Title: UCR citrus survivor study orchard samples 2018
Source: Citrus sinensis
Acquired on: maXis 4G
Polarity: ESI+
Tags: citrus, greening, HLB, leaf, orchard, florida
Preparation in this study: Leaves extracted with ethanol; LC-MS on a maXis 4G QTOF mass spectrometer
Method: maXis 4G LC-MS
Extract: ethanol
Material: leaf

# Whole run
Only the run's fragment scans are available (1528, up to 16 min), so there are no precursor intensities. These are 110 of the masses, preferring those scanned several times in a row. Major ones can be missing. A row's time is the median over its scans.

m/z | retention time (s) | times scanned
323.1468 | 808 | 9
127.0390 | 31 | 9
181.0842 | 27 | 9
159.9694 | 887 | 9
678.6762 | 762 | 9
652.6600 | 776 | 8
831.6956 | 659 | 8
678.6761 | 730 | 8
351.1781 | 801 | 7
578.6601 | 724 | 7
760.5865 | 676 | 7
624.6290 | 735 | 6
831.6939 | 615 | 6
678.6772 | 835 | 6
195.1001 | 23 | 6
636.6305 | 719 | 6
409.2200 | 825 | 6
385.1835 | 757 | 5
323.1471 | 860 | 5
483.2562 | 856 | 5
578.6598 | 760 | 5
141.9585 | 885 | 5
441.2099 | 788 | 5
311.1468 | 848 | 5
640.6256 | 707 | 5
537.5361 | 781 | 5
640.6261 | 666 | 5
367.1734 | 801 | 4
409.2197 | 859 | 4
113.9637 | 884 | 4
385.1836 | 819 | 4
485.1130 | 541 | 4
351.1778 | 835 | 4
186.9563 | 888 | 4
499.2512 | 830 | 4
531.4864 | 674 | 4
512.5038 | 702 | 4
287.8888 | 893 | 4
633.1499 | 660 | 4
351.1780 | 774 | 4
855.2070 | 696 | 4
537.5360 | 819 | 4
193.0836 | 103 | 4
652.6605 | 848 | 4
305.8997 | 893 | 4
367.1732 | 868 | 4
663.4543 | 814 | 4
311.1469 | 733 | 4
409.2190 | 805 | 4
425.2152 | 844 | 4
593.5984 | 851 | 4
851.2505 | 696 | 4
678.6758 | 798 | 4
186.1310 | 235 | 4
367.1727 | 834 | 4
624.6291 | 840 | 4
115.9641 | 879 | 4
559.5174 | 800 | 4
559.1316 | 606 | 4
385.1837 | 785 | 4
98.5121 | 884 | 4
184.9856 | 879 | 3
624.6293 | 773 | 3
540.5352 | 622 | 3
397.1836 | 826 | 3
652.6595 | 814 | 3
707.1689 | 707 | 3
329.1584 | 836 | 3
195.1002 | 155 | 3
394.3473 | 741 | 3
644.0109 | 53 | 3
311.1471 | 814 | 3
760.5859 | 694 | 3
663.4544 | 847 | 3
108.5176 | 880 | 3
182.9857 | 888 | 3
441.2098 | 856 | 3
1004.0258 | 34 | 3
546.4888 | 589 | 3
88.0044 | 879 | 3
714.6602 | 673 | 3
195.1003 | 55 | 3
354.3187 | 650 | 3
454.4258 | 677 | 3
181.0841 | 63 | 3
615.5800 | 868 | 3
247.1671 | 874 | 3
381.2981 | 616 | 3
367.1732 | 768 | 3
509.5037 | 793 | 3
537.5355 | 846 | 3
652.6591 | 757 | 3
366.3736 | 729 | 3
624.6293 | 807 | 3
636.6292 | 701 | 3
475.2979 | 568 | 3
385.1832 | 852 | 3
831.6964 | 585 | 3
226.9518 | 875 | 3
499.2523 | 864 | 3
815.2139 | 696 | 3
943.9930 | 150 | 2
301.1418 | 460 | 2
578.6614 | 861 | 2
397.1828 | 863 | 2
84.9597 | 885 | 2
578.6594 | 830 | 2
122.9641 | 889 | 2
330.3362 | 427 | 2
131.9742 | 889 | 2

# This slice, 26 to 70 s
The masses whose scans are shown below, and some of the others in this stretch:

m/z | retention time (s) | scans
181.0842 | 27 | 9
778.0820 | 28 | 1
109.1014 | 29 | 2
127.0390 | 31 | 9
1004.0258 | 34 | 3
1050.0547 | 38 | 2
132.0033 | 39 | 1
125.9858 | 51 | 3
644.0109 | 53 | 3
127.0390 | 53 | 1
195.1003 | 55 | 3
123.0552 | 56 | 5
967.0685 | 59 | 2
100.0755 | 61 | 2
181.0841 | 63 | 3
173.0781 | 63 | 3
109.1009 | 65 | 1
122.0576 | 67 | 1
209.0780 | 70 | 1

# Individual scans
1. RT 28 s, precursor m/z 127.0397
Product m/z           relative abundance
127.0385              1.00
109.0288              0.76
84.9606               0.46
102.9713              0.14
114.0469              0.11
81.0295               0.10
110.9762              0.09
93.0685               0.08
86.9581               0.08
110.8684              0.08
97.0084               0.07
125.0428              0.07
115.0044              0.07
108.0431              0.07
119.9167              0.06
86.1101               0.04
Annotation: Tentative composition C6H7O3+. A better scan would help confirm this.

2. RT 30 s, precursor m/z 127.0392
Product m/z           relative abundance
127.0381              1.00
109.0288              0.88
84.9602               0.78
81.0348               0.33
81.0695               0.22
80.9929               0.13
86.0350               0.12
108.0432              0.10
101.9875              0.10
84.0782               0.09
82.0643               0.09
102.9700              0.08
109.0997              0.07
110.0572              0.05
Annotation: Composition C6H7O3+; not identified further. A better scan would help confirm this.

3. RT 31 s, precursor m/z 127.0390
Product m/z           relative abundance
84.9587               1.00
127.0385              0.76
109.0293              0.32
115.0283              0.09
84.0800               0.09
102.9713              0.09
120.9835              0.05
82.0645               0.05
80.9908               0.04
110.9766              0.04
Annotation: Likely inorganic or metal-containing ion. Estimated probability 0.80.

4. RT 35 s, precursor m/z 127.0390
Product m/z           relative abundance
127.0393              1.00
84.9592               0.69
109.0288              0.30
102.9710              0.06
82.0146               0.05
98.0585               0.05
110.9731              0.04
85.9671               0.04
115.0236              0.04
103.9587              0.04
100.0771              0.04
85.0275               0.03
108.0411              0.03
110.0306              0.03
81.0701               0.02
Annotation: Tentative composition C6H7O3+.

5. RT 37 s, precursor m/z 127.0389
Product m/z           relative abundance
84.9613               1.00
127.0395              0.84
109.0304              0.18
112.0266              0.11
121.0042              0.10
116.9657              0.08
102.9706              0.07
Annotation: Likely inorganic or metal-containing ion. Estimated probability 0.80.

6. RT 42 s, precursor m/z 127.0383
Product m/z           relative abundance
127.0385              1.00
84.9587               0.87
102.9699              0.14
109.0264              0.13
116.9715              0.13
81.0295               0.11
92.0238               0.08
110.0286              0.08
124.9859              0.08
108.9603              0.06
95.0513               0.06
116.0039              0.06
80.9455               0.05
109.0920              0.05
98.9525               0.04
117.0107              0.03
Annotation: Likely inorganic or metal-containing ion. Estimated probability 0.80.

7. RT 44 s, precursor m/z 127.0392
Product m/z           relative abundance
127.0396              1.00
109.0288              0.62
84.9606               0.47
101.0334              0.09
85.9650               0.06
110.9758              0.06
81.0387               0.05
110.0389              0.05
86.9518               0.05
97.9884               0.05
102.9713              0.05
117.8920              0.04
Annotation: Composition C6H7O3+; not identified further. A better scan would help confirm this.

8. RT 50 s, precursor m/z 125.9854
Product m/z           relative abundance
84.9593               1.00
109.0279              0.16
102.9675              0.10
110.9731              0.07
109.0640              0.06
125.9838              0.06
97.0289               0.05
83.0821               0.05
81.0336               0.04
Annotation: Likely calcium adduct ion: CaC3H4NO2+. Estimated probability 0.65.

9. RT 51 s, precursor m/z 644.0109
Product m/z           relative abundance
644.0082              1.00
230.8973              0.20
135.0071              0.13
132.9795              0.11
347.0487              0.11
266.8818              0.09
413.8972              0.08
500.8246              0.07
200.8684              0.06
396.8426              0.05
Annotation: Likely inorganic or metal-containing ion. Estimated probability 0.65.

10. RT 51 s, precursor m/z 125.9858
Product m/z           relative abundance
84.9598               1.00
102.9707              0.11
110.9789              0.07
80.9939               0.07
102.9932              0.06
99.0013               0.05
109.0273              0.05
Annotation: Likely inorganic or metal-containing ion. Estimated probability 0.80.

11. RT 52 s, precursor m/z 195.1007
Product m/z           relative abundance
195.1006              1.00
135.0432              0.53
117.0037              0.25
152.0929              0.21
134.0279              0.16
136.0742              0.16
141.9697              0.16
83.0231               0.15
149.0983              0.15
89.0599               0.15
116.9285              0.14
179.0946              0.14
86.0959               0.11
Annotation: Low-mass fragments fit 89.0599 C4H9O2+, 86.0959 C5H12N+. Formula: undetermined. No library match.

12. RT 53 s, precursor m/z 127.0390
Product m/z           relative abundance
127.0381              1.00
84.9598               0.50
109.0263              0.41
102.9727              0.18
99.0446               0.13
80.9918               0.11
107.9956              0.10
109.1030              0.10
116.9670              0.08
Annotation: Composition C6H7O3+; not identified further. A better scan would help confirm this.

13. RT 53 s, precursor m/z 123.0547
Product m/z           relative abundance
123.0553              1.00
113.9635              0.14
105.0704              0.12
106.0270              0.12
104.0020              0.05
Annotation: Tentative composition C6H7N2O+. A better scan would help confirm this.

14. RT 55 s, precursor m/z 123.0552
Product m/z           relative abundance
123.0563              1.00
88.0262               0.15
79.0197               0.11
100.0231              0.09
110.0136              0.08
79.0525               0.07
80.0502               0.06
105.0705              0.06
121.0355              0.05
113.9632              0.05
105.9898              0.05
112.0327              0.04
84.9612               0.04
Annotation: Tentative composition C6H7N2O+.

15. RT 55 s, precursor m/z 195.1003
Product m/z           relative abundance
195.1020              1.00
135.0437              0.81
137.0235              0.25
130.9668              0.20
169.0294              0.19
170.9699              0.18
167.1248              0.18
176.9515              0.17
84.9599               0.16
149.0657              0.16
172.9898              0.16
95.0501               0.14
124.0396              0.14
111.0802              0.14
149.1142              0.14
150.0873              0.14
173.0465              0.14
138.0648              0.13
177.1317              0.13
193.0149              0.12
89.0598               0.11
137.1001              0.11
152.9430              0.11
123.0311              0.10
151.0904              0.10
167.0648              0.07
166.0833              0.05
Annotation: Low-mass fragments fit 124.0396 C6H6NO2+, 89.0598 C4H9O2+. Formula: undetermined. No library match.

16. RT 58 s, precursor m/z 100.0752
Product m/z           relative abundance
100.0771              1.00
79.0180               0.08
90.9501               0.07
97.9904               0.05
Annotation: Tentative composition C5H10NO+. A better scan would help confirm this.

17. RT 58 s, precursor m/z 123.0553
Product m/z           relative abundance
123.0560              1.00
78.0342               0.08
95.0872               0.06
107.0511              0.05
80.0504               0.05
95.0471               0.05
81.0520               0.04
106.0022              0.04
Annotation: Tentatively Nicotinamide, NC(=O)c1cccnc1 (C6H6N2O, [M+H]+).

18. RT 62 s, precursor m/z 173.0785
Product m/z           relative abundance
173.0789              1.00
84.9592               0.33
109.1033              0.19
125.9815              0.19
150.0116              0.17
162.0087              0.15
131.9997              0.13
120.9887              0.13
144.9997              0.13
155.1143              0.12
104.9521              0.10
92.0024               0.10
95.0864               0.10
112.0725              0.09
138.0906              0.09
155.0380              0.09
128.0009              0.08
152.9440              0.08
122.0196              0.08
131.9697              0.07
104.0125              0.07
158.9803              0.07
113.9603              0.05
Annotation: Tentative composition C6H14NaO4+. The call may need more than this one scan. Some main peaks are unassigned, so the spectrum may be mixed.

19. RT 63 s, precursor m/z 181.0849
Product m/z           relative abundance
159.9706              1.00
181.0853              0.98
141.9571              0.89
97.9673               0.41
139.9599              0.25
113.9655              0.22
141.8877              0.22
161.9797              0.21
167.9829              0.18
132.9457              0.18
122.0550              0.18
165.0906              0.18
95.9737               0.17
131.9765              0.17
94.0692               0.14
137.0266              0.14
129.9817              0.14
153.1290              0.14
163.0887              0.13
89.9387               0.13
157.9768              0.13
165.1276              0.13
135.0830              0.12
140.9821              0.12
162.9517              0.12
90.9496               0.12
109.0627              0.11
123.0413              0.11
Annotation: Tentative composition C10H13O3+. The call may need more than this one scan. Some main peaks are unassigned, so the spectrum may be mixed.

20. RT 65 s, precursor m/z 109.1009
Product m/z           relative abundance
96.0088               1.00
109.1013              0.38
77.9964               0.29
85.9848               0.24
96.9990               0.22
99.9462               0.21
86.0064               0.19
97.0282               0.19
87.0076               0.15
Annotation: Tentative composition C8H13+. Possibly formed in the source. Some main peaks are unassigned, so the spectrum may be mixed.

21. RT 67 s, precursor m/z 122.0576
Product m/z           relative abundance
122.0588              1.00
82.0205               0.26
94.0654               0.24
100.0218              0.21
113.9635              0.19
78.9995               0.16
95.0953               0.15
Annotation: Tentative composition C5H9NNaO+. Another ion of the same compound would help confirm this.

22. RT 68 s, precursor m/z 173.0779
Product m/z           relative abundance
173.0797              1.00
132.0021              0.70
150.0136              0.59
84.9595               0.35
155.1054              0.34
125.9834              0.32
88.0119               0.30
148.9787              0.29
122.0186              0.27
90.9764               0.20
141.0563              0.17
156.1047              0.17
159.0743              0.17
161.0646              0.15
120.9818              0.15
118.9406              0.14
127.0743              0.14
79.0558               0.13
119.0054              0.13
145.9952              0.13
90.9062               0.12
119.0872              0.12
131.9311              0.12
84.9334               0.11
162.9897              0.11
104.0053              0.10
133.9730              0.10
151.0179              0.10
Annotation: Tentative composition C6H14NaO4+. The call may need more than this one scan. Some main peaks are unassigned, so the spectrum may be mixed.

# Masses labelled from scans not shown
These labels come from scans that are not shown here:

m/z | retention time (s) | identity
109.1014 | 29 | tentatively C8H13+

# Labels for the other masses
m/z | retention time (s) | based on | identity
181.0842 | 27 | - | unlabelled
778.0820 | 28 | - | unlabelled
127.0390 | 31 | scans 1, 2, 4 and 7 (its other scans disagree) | tentatively C6H7O3+
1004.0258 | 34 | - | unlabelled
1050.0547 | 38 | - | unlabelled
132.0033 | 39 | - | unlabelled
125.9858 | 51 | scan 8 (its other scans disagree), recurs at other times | probably a calcium adduct ion (perhaps background, or a peak's tail)
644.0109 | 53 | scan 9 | probably an inorganic or metal-containing ion
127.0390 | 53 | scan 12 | probably C6H7O3+
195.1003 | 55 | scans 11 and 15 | unlabelled
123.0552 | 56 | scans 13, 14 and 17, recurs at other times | tentatively Nicotinamide, C6H6N2O [M+H]+ (perhaps background, or a peak's tail)
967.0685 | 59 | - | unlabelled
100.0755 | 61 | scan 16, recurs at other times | tentatively C5H10NO+ (perhaps background, or a peak's tail)
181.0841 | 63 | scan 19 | tentatively C10H13O3+ (the spectrum may be mixed)
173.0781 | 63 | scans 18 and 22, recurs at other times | tentatively C6H14NaO4+ (the spectrum may be mixed) (perhaps background, or a peak's tail)
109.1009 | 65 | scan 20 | tentatively C8H13+ (the spectrum may be mixed)
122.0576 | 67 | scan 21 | tentatively C5H9NNaO+
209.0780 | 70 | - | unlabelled